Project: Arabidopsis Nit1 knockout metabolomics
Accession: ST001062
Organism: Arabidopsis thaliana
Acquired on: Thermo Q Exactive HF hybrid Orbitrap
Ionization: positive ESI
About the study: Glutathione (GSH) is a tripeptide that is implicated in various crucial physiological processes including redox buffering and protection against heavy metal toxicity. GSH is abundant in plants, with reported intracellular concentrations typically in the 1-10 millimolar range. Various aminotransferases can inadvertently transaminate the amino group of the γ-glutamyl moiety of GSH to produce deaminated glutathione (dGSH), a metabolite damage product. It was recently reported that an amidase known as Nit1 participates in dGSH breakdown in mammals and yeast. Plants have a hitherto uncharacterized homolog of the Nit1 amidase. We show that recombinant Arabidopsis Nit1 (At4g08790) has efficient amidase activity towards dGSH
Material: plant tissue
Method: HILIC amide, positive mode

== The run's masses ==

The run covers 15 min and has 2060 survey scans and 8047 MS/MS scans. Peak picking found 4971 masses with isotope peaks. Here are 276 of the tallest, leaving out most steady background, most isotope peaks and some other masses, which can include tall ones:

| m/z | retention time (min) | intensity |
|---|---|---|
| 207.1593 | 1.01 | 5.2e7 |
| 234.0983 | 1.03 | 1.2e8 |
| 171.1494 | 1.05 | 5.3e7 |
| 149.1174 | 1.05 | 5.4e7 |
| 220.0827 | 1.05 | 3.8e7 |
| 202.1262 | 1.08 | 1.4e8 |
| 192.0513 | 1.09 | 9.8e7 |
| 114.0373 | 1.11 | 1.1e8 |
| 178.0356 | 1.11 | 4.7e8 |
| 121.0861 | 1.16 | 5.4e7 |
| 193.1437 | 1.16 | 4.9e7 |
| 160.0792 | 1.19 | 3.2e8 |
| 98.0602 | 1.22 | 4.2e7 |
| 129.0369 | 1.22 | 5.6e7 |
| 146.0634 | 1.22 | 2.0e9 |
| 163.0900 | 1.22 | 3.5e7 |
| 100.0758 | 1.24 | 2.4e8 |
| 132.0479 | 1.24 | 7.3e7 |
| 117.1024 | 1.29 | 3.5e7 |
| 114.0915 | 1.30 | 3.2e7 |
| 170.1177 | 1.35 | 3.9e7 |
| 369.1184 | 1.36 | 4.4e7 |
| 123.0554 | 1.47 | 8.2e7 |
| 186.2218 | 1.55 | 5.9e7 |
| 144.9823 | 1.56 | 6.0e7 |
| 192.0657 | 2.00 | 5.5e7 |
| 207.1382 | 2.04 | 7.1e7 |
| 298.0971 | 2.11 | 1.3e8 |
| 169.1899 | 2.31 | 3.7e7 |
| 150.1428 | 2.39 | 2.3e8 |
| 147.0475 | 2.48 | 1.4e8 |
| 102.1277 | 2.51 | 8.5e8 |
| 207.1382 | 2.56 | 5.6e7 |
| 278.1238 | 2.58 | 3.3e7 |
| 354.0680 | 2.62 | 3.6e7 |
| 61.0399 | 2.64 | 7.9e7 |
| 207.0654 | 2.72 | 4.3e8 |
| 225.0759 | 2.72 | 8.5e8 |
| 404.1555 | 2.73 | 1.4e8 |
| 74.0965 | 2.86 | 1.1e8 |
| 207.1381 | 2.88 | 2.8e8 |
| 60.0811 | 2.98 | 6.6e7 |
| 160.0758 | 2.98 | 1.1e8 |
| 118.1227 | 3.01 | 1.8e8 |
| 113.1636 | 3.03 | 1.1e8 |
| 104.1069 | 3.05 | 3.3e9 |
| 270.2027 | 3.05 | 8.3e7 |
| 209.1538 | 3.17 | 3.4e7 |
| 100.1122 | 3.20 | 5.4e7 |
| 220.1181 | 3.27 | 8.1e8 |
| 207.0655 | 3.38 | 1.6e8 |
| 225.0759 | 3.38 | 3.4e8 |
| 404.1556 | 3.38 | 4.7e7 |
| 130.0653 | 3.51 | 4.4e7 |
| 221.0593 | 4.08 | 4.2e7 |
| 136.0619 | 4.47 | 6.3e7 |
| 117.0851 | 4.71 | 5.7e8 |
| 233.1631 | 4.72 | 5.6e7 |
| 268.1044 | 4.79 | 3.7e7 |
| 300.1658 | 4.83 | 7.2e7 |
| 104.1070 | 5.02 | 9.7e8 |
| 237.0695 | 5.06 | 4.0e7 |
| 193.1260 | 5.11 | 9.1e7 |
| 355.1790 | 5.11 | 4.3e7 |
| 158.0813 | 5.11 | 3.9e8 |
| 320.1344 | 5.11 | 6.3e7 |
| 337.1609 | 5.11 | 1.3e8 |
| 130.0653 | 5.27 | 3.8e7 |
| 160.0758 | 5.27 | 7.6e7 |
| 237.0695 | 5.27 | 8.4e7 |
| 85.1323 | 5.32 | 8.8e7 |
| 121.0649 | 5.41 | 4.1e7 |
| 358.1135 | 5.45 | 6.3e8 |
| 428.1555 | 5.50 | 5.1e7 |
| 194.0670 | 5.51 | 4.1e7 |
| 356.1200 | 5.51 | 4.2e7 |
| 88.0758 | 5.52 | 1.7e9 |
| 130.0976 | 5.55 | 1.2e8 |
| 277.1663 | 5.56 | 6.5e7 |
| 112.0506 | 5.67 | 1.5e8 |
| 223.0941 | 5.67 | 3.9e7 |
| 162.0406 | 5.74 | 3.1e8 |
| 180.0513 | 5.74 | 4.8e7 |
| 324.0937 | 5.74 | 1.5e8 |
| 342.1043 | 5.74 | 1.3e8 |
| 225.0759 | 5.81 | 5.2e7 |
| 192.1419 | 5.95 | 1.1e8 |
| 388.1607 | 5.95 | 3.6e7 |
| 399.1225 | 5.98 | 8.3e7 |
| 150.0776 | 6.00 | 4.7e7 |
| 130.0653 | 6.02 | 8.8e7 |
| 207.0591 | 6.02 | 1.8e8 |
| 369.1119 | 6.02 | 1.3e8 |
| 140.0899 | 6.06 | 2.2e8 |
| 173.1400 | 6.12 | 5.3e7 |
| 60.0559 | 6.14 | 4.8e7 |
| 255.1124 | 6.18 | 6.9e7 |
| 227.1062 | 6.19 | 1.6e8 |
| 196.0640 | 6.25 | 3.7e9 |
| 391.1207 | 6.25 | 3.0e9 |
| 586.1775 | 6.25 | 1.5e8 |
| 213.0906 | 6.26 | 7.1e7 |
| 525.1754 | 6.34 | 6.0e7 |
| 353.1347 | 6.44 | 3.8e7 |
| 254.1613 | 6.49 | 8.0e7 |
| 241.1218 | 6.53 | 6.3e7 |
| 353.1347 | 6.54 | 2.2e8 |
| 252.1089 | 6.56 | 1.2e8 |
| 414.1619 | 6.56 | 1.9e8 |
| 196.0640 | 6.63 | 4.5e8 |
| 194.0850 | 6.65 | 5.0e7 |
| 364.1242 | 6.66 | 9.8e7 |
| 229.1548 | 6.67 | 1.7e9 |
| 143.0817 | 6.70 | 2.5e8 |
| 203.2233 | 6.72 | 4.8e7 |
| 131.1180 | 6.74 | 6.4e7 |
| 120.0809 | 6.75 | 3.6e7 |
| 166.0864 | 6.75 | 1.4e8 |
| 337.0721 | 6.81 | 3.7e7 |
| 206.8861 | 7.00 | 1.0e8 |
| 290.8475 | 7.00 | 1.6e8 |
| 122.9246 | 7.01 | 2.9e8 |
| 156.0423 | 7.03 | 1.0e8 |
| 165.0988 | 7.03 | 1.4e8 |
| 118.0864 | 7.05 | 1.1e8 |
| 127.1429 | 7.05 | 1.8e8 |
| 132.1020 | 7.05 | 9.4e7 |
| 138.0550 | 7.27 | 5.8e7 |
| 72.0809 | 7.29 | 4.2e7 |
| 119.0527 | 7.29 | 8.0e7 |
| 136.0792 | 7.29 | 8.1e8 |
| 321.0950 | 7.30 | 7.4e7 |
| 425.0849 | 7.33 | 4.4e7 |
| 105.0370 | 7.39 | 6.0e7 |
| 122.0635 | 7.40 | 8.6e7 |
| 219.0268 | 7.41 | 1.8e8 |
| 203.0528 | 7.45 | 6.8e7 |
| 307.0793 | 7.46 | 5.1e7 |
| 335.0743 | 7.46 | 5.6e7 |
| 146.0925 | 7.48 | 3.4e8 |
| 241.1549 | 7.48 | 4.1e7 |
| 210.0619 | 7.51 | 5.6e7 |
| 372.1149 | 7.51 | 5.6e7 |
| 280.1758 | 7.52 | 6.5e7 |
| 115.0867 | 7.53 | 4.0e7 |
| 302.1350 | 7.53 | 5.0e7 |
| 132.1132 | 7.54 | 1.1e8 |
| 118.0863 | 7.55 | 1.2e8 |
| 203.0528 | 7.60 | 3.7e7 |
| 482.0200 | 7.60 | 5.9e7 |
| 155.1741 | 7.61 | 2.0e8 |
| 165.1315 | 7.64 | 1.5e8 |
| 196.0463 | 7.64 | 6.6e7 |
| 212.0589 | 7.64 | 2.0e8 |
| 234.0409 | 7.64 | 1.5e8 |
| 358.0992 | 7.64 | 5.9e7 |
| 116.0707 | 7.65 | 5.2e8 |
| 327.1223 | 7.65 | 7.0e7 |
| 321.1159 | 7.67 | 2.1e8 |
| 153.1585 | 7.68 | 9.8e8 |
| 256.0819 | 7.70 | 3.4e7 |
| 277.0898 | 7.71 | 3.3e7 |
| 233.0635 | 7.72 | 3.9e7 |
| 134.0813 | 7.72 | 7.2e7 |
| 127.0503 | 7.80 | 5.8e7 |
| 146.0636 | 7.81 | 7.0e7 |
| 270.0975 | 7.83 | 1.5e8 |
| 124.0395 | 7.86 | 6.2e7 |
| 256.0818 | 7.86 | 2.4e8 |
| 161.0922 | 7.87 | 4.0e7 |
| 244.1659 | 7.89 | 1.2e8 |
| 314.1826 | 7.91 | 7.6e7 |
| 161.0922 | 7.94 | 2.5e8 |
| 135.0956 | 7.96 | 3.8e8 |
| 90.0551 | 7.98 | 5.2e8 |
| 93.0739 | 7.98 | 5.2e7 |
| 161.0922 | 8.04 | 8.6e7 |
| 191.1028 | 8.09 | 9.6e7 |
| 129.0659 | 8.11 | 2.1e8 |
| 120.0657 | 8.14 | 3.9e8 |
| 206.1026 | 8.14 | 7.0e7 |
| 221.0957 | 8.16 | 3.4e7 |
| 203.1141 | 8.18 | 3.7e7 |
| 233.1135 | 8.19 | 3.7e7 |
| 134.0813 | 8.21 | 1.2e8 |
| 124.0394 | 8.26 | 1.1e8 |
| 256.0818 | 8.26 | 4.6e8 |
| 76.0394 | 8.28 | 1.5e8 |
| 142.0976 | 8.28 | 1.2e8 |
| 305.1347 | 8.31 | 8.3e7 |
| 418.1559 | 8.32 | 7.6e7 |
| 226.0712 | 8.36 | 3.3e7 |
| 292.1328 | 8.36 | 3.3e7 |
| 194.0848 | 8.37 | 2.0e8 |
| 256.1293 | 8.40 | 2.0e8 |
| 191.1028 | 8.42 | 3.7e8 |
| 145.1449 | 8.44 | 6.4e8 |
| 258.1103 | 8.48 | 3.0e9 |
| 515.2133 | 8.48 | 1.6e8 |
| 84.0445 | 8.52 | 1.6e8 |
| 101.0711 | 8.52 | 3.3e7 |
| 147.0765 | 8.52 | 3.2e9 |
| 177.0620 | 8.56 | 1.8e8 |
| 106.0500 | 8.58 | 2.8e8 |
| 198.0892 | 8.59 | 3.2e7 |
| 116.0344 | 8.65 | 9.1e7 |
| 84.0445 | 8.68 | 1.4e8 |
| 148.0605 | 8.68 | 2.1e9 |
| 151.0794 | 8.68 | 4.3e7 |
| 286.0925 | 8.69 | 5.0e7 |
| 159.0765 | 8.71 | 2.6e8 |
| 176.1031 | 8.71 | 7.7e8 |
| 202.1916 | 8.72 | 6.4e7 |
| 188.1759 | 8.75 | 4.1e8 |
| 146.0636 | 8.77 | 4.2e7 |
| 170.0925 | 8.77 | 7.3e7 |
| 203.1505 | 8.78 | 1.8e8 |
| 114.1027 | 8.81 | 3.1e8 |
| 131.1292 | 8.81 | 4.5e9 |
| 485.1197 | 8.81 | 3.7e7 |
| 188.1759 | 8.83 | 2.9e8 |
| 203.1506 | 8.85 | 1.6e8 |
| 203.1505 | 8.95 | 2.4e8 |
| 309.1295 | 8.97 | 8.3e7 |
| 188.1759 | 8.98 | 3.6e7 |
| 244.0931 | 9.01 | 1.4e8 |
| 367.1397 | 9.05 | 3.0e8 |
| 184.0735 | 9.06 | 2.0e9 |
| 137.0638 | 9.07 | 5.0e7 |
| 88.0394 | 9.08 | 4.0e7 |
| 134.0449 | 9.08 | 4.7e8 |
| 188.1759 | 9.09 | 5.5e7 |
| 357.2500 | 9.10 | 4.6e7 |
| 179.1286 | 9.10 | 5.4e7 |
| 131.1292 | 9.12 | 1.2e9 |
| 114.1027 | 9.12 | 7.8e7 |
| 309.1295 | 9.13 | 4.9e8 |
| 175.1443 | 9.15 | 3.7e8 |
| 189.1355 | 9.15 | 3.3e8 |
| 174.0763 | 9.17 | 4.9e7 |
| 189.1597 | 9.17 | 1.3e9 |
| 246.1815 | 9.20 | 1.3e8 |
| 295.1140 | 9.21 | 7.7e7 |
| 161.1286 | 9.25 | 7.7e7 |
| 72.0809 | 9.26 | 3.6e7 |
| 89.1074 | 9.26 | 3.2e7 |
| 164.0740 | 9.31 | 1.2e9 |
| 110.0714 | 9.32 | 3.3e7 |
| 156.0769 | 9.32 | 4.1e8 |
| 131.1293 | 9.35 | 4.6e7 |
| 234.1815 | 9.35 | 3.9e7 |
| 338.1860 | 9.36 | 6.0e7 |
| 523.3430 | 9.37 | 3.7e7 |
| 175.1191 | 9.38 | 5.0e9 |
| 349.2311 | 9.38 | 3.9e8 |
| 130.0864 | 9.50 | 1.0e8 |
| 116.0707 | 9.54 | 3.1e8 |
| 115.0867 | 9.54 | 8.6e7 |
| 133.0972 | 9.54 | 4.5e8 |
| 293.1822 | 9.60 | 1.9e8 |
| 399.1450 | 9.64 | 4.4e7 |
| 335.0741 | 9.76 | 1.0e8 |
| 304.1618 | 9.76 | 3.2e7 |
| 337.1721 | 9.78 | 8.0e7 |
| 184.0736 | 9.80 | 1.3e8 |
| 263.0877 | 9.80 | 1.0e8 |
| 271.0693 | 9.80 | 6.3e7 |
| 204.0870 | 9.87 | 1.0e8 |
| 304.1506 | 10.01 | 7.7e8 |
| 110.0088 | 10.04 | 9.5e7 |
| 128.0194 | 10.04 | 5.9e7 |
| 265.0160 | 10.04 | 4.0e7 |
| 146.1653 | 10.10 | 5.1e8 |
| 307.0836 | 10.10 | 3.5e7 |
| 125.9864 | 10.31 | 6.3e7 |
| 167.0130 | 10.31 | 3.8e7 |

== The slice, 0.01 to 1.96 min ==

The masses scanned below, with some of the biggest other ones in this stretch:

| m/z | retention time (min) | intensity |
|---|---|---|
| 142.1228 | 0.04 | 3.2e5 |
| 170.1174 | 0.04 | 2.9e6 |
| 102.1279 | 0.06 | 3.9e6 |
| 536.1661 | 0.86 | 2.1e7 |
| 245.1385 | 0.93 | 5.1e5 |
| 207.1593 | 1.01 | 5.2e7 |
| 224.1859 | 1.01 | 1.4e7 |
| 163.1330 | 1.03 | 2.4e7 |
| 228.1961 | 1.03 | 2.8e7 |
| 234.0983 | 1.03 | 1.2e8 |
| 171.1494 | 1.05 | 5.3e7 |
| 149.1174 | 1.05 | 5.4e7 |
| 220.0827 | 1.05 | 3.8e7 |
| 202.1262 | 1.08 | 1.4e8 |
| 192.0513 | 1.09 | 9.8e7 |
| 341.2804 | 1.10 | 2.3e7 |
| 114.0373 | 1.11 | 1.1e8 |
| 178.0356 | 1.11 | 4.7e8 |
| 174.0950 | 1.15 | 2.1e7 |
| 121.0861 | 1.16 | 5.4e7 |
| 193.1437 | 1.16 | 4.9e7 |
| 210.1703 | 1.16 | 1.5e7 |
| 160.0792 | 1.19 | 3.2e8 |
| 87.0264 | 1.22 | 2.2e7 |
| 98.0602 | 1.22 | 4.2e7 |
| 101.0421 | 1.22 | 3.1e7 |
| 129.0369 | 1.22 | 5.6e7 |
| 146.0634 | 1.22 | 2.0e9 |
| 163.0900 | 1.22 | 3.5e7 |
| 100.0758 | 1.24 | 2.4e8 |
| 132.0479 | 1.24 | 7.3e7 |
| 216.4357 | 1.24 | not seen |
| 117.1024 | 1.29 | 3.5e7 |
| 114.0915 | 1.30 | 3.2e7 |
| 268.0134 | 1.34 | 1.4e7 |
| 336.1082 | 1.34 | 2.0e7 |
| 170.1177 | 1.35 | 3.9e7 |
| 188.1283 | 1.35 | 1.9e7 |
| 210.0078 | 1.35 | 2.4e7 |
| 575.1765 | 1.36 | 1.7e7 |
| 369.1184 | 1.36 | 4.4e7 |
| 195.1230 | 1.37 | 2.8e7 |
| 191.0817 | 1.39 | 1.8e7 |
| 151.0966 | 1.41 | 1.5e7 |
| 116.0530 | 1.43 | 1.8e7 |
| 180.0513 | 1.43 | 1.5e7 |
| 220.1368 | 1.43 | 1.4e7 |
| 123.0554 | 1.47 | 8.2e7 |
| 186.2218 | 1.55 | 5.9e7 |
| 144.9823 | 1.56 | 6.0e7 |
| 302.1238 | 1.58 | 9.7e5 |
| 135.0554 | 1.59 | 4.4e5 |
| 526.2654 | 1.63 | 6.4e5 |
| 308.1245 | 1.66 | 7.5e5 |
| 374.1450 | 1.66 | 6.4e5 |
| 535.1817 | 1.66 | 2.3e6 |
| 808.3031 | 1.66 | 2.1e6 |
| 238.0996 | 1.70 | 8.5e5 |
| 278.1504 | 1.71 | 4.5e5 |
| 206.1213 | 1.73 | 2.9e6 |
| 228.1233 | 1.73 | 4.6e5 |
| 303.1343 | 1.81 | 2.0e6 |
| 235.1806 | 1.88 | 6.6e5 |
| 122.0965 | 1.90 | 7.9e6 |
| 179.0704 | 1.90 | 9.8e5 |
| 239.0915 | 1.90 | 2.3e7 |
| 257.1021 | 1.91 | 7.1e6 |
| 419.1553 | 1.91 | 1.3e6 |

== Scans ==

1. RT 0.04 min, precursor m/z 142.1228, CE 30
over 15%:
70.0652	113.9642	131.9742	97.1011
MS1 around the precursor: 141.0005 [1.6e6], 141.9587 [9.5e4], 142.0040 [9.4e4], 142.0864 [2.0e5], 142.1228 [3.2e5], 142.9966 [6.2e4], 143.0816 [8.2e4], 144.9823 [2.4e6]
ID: Composition C8H16NO+; not identified further. Possibly formed in the source.
Annotated peaks: 70.0652 = C4H8N+ (loss of C4H8O); 97.1011 = C7H13+ (loss of CH3NO)

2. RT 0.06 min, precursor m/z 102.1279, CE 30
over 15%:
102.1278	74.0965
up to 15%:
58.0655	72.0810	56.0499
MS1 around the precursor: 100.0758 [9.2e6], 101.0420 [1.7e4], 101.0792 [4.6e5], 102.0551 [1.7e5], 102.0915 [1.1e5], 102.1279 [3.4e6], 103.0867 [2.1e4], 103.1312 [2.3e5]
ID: Likely formula C6H15N ([M+H]+, ion C6H16N+). Class: Organonitrogen compounds.
Possible structures for C6H15N [M+H]+ (probability): Triethylamine, CCN(CC)CC: 0.45; other: 0.55
Annotated peaks: 58.0655 = C3H8N+ (loss of C3H8); 72.0810 = C4H10N+ (loss of C2H6); 74.0965 = C4H12N+ (loss of C2H4); 102.1278 = precursor

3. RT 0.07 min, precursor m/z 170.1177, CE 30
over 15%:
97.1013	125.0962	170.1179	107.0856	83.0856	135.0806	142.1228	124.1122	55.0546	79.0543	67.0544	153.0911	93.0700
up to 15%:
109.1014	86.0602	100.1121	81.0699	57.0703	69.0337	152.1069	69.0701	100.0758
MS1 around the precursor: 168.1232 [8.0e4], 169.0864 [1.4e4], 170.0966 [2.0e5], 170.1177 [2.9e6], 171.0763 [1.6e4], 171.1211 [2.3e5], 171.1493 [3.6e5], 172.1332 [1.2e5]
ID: Composition C9H16NO2+; not identified further.
Annotated peaks: 55.0546 = C4H7+; 57.0703 = C4H9+; 67.0544 = C5H7+; 69.0337 = C4H5O+; 69.0701 = C5H9+; 79.0543 = C6H7+ (loss of C3H9NO2); 81.0699 = C6H9+ (loss of C3H7NO2); 83.0856 = C6H11+ (loss of C3H5NO2); 86.0602 = C4H8NO+ (loss of C5H8O); 93.0700 = C7H9+ (loss of C2H7NO2); 97.1013 = C7H13+ (loss of C2H3NO2); 100.0758 = C5H10NO+ (loss of C4H6O); 100.1121 = C6H14N+ (loss of C3H2O2); 107.0856 = C8H11+ (loss of CH5NO2); 109.1014 = C8H13+ (loss of CH3NO2); 124.1122 = C8H14N+ (loss of CH2O2); 125.0962 = C8H13O+ (loss of CH3NO); 135.0806 = C9H11O+ (loss of H2O + NH3); 142.1228 = C8H16NO+ (loss of CO); 152.1069 = C9H14NO+ (loss of H2O); 153.0911 = C9H13O2+ (loss of NH3); 170.1179 = precursor

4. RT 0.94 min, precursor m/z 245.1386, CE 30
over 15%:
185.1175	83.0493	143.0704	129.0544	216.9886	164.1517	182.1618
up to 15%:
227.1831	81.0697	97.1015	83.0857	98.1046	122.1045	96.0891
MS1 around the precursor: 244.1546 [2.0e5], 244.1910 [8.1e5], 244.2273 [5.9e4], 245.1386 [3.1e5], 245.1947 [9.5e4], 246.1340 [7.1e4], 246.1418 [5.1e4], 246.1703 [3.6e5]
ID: Likely formula C12H20O5 ([M+H]+, ion C12H21O5+).
Annotated peaks: 81.0697 = C6H9+; 83.0493 = C5H7O+; 83.0857 = C6H11+; 97.1015 = C7H13+; 129.0544 = C6H9O3+; 143.0704 = C7H11O3+; 185.1175 = C10H17O3+ (loss of C2H4O2)

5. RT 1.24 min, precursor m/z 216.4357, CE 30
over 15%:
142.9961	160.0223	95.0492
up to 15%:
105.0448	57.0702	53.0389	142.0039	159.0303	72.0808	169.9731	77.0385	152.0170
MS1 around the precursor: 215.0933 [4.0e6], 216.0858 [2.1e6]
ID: Formula: undetermined. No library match.

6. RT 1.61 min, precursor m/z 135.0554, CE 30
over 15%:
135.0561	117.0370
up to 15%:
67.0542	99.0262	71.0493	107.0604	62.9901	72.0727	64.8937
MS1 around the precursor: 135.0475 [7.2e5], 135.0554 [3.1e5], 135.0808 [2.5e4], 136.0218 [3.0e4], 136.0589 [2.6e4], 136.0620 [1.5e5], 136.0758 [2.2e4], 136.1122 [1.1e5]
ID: Fragments with one fitting formula: 107.0604 C6H7N2+, 71.0493 C4H7O+, 67.0542 C5H7+. Formula: undetermined. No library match. The spectrum may be mixed.

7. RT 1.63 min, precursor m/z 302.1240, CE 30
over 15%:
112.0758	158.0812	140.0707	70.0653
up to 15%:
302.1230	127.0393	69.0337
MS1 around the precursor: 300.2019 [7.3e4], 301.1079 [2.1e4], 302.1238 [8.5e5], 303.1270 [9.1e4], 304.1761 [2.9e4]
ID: Composition C13H20NO7+; not identified further.
Annotated peaks: 69.0337 = C4H5O+; 70.0653 = C4H8N+; 112.0758 = C6H10NO+; 127.0393 = C6H7O3+; 140.0707 = C7H10NO2+; 158.0812 = C7H12NO3+; 302.1230 = precursor

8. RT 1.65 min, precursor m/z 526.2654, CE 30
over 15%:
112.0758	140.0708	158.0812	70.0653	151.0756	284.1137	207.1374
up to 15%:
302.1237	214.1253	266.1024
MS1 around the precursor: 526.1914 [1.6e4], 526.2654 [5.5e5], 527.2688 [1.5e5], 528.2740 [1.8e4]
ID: Composition C26H40NO10+; not identified further.
Annotated peaks: 70.0653 = C4H8N+; 112.0758 = C6H10NO+; 140.0708 = C7H10NO2+; 151.0756 = C9H11O2+; 158.0812 = C7H12NO3+; 207.1374 = C13H19O2+; 266.1024 = C13H16NO5+; 284.1137 = C13H18NO6+; 302.1237 = C13H20NO7+

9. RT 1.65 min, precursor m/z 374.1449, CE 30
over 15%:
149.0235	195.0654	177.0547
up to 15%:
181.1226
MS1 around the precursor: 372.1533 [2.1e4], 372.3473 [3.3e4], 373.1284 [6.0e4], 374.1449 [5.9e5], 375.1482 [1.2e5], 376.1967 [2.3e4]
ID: Likely formula C16H20O9 ([M+NH4]+, ion C16H24NO9+). Class: Organooxygen compounds.
Possible structures for C16H20O9 [M+NH4]+ (probability): CCOC(=O)c1ccccc1C(=O)OC1OC(CO)C(O)C(O)C1O (in silico): 0.17; other: 0.83
Annotated peaks: 149.0235 = C8H5O3+; 177.0547 = C10H9O3+; 181.1226 = C11H17O2+; 195.0654 = C10H11O4+

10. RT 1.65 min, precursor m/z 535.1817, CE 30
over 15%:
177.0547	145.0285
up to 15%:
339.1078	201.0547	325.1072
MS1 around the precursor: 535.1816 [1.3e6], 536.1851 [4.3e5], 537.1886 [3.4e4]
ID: Composition C26H31O12+; not identified further.
Annotated peaks: 145.0285 = C9H5O2+; 177.0547 = C10H9O3+; 201.0547 = C12H9O3+; 325.1072 = C19H17O5+; 339.1078 = C16H19O8+

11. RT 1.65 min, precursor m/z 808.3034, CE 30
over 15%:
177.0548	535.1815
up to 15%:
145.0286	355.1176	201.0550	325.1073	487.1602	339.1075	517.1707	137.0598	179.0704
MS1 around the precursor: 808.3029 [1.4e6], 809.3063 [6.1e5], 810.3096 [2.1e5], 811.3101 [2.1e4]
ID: Likely formula C38H46O18 ([M+NH4]+, ion C38H50NO18+).
Annotated peaks: 137.0598 = C8H9O2+; 145.0286 = C9H5O2+; 177.0548 = C10H9O3+; 179.0704 = C10H11O3+; 201.0550 = C12H9O3+; 325.1073 = C19H17O5+; 339.1075 = C16H19O8+; 355.1176 = C20H19O6+; 487.1602 = C25H27O10+; 517.1707 = C26H29O11+; 535.1815 = C26H31O12+

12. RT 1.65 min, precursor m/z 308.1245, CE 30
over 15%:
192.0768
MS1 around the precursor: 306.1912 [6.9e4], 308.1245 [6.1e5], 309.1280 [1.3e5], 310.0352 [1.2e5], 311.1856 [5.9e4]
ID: Likely formula C14H17N3O5 ([M+H]+, ion C14H18N3O5+). Class: Pyrimidine nucleosides.
Possible structures for C14H17N3O5 [M+H]+ (probability): CC(=O)Cc1cnc2ccn(C3CC(O)C(CO)O3)c(=O)n12: 0.46; CC(=O)Cc1cn2c(=O)n(C3CC(O)C(CO)O3)ccc2n1 (in silico): 0.05; other: 0.49
Annotated peaks: 192.0768 = C9H10N3O2+

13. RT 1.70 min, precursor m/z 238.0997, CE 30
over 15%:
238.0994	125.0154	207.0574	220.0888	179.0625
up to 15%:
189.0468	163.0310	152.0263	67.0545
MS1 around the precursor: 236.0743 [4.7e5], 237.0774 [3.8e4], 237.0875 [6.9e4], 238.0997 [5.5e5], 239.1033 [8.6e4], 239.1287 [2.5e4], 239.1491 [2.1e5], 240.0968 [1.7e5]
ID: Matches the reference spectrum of Ketamine. Formula C13H16ClNO, ion [M+H]+, structure c1ccc(Cl)c(C2(NC)CCCCC2=O)c1. Regioisomers cannot be ruled out by MS2. Belongs to Benzenoids > Benzene and substituted derivatives.
Annotated peaks: 67.0545 = C5H7+; 125.0154 = C7H6Cl+ chlorobenzyl; 152.0263 = C8H7ClN+ (loss of C5H10O); 163.0310 = C10H8Cl+ (loss of C3H9NO); 179.0625 = C11H12Cl+ (loss of C2H5NO); 189.0468 = C12H10Cl+; 207.0574 = C12H12ClO+ (loss of CH5N); 220.0888 = C13H15ClN+ (loss of H2O); 238.0994 = precursor

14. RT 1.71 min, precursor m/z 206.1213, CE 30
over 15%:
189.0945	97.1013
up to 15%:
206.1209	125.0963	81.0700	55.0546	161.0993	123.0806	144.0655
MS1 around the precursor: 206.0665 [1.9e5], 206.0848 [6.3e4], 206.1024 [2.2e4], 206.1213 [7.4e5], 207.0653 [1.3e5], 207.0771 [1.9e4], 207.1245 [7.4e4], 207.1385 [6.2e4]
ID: Composition C9H20NO2S+; not identified further.
Annotated peaks: 55.0546 = C4H7+; 81.0700 = C6H9+; 97.1013 = C7H13+; 123.0806 = C8H11O+; 125.0963 = C8H13O+; 161.0993 = C8H17OS+ (loss of CH3NO); 189.0945 = C9H17O2S+ (loss of NH3); 206.1209 = precursor

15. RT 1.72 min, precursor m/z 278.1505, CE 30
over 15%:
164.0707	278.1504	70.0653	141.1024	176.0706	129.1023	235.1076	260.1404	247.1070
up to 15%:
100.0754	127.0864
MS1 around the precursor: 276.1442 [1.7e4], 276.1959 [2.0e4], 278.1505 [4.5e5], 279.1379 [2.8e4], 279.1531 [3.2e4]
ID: Likely formula C14H19N3O3 ([M+H]+, ion C14H20N3O3+).
Annotated peaks: 70.0653 = C4H8N+; 100.0754 = C5H10NO+; 127.0864 = C6H11N2O+; 129.1023 = C6H13N2O+; 141.1024 = C7H13N2O+; 164.0707 = C9H10NO2+; 176.0706 = C10H10NO2+; 235.1076 = C12H15N2O3+ (loss of C2H5N); 247.1070 = C13H15N2O3+ (loss of CH5N); 260.1404 = C14H18N3O2+ (loss of H2O); 278.1504 = precursor

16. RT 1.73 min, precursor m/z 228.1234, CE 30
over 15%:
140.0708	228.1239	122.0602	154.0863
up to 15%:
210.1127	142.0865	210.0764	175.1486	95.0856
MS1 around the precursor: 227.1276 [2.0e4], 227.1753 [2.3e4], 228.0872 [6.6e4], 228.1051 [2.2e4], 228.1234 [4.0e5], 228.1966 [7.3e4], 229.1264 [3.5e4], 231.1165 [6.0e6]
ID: Likely formula C11H17NO4 ([M+H]+, ion C11H18NO4+).
Annotated peaks: 95.0856 = C7H11+; 122.0602 = C7H8NO+; 140.0708 = C7H10NO2+ (loss of C4H8O2); 142.0865 = C7H12NO2+ (loss of C4H6O2); 154.0863 = C8H12NO2+ (loss of C3H6O2); 210.1127 = C11H16NO3+ (loss of H2O); 228.1239 = precursor

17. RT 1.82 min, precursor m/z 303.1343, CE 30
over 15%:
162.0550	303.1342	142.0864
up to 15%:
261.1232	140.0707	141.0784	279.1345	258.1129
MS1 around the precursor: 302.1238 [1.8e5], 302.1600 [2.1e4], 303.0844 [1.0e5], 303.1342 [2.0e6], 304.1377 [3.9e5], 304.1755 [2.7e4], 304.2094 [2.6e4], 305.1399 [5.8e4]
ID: Likely formula C16H18N2O4 ([M+H]+, ion C16H19N2O4+).
Annotated peaks: 140.0707 = C7H10NO2+; 142.0864 = C7H12NO2+; 162.0550 = C9H8NO2+; 258.1129 = C15H16NO3+ (loss of CH3NO); 261.1232 = C14H17N2O3+ (loss of C2H2O); 303.1342 = precursor

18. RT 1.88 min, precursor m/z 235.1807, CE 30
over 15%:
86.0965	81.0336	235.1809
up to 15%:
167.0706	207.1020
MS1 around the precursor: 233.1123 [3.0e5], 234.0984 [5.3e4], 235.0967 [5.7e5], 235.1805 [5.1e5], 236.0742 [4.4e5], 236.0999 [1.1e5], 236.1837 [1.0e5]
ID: Likely formula C14H22N2O ([M+H]+, ion C14H23N2O+). Class: Benzene and substituted derivatives.
Annotated peaks: 81.0336 = C5H5O+; 86.0965 = C5H12N+; 235.1809 = precursor

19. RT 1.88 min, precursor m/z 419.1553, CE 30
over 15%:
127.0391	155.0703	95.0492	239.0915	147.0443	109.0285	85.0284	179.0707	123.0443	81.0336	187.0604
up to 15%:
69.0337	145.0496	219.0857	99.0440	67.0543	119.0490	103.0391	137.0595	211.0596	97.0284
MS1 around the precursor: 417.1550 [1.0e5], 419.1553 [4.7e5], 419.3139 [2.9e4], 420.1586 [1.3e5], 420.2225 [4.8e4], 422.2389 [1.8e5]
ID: Likely formula C18H26O11 ([M+H]+, ion C18H27O11+).
Annotated peaks: 67.0543 = C5H7+; 69.0337 = C4H5O+; 81.0336 = C5H5O+; 85.0284 = C4H5O2+; 95.0492 = C6H7O+; 97.0284 = C5H5O2+; 99.0440 = C5H7O2+; 103.0391 = C4H7O3+; 109.0285 = C6H5O2+; 119.0490 = C8H7O+; 123.0443 = C7H7O2+; 127.0391 = C6H7O3+; 137.0595 = C8H9O2+; 145.0496 = C6H9O4+; 147.0443 = C9H7O2+; 155.0703 = C8H11O3+; 179.0707 = C10H11O3+; 187.0604 = C8H11O5+; 211.0596 = C10H11O5+; 219.0857 = C9H15O6+; 239.0915 = C12H15O5+

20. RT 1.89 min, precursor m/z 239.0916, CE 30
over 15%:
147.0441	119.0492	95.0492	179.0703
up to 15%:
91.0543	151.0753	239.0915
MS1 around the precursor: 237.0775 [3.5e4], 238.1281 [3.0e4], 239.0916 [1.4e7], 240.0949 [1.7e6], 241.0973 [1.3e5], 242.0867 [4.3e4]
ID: Composition C12H15O5+; not identified further.
Annotated peaks: 91.0543 = C7H7+; 95.0492 = C6H7O+; 119.0492 = C8H7O+; 147.0441 = C9H7O2+ (loss of C3H8O3); 151.0753 = C9H11O2+ (loss of C3H4O3); 179.0703 = C10H11O3+ (loss of C2H4O2); 239.0915 = precursor

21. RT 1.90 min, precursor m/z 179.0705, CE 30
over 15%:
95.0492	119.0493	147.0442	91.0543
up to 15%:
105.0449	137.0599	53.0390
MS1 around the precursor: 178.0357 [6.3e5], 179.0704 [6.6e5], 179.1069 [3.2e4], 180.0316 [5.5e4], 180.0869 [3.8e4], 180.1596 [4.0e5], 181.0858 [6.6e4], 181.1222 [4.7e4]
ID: Composition C10H11O3+; not identified further.
Annotated peaks: 53.0390 = C4H5+; 91.0543 = C7H7+ (loss of C3H4O3); 95.0492 = C6H7O+ (loss of C4H4O2); 119.0493 = C8H7O+ (loss of C2H4O2); 137.0599 = C8H9O2+ (loss of C2H2O); 147.0442 = C9H7O2+ (loss of CH4O)

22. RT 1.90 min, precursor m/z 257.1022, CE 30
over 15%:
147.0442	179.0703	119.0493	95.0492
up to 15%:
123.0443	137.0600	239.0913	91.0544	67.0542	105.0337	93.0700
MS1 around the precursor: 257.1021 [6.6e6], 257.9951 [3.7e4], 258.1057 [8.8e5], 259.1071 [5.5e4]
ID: Composition C12H17O6+; not identified further.
Annotated peaks: 67.0542 = C5H7+; 91.0544 = C7H7+; 93.0700 = C7H9+; 95.0492 = C6H7O+; 105.0337 = C7H5O+; 119.0493 = C8H7O+; 123.0443 = C7H7O2+; 137.0600 = C8H9O2+; 147.0442 = C9H7O2+; 179.0703 = C10H11O3+ (loss of C2H6O3); 239.0913 = C12H15O5+ (loss of H2O)

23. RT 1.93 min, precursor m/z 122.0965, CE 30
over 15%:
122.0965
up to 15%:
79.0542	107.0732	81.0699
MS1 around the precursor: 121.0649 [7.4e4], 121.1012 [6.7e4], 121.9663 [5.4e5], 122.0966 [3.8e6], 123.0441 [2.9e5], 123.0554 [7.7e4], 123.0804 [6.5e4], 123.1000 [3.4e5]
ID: Composition C8H12N+; not identified further.
Annotated peaks: 79.0542 = C6H7+ (loss of C2H5N); 81.0699 = C6H9+ (loss of C2H3N); 107.0732 = C7H9N+•; 122.0965 = precursor

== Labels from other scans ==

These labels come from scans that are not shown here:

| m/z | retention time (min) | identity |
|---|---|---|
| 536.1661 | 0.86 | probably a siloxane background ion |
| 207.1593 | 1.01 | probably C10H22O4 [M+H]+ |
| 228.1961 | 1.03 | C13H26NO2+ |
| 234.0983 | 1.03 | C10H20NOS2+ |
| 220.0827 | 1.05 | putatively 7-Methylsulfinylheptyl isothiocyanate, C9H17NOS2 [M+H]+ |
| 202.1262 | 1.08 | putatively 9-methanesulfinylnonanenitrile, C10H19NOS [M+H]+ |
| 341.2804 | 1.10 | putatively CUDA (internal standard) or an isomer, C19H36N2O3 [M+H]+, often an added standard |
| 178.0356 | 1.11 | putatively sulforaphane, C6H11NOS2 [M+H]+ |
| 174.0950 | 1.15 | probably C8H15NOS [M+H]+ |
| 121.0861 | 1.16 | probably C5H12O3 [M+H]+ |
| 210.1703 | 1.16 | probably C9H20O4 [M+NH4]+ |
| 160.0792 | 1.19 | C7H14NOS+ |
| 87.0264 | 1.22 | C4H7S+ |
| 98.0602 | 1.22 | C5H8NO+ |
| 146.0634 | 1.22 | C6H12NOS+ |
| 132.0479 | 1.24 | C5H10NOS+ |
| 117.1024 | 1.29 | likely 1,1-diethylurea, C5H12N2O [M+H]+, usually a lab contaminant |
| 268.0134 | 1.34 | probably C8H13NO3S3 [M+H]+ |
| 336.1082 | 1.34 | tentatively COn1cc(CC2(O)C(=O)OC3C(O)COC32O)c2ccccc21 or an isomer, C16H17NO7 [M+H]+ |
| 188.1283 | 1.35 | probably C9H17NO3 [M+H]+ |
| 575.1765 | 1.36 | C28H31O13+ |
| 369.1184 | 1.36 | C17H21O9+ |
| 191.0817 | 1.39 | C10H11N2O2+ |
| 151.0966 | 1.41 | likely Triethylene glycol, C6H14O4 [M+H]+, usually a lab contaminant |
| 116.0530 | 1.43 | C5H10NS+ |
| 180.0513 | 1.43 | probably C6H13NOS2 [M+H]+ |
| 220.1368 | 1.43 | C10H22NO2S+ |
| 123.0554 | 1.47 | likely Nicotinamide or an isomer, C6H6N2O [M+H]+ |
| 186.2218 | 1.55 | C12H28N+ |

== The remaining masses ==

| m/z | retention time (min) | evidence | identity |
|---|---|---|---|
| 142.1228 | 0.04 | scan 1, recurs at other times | C8H16NO+ (perhaps background, or a peak's tail) |
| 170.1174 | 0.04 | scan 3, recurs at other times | C9H16NO2+ (perhaps background, or a peak's tail) |
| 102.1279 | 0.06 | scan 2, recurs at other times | probably C6H15N [M+H]+ (perhaps background, or a peak's tail) |
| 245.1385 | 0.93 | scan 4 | probably C12H20O5 [M+H]+ |
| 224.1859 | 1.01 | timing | probably [M+NH4]+ of the molecule that gives 207.1593 (C10H22O4) |
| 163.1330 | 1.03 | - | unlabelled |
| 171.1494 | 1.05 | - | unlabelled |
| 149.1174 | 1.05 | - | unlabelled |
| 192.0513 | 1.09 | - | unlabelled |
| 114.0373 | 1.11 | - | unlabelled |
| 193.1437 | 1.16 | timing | probably [M+H]+ of the molecule that gives 210.1703 (C9H20O4) |
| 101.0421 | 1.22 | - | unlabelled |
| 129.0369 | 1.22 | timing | probably [M+H-NH3]+ of the molecule that gives 146.0634 (C6H11NOS) |
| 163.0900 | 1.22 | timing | probably [M+NH4]+ of the molecule that gives 146.0634 (C6H11NOS) |
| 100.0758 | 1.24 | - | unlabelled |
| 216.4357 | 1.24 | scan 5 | unlabelled |
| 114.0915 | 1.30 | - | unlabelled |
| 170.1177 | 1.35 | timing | probably [M+H-H2O]+ of the molecule that gives 188.1283 (C9H17NO3) |
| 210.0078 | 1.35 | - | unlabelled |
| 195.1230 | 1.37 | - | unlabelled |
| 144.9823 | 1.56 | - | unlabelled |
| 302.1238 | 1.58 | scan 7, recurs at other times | C13H20NO7+ (perhaps background, or a peak's tail) |
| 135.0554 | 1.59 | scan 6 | unlabelled |
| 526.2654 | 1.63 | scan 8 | C26H40NO10+ |
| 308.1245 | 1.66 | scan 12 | probably C14H17N3O5 [M+H]+ |
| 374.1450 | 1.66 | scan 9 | probably C16H20O9 [M+NH4]+ |
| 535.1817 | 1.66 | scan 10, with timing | C26H31O12+, probably an in-source fragment of the molecule that gives 808.3031 (C38H46O18) |
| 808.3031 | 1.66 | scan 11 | probably C38H46O18 [M+NH4]+ |
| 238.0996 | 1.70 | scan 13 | putatively Ketamine, C13H16ClNO [M+H]+ |
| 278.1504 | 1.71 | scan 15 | probably C14H19N3O3 [M+H]+ |
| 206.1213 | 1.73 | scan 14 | C9H20NO2S+ |
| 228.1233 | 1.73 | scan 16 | probably C11H17NO4 [M+H]+ |
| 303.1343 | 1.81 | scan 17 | probably C16H18N2O4 [M+H]+ |
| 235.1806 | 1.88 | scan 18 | probably C14H22N2O [M+H]+ |
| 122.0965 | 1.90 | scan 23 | C8H12N+ |
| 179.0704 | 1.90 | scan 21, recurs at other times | C10H11O3+ (perhaps background, or a peak's tail) |
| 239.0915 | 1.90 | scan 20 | C12H15O5+ |
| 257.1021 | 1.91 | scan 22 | C12H17O6+ |
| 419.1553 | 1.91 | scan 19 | probably C18H26O11 [M+H]+ |

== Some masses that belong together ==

- At 1.01 min, 2 masses probably come from one molecule, C10H22O4: 207.1593 [M+H]+ and 224.1859 [M+NH4]+.
- At 1.16 min, 2 masses probably come from one molecule, C9H20O4: 210.1703 [M+NH4]+ and 193.1437 [M+H]+.
- At 1.22 min, 3 masses probably come from one molecule, C6H11NOS: 146.0634 [M+H]+, 163.0900 [M+NH4]+ and 129.0369 [M+H-NH3]+.
- At 1.35 min, 2 masses probably come from one molecule, C9H17NO3: 188.1283 [M+H]+ and 170.1177 [M+H-H2O]+.
- At 1.66 min, 2 masses probably come from one molecule, C38H46O18: 808.3031 [M+NH4]+ and 535.1817 fragment.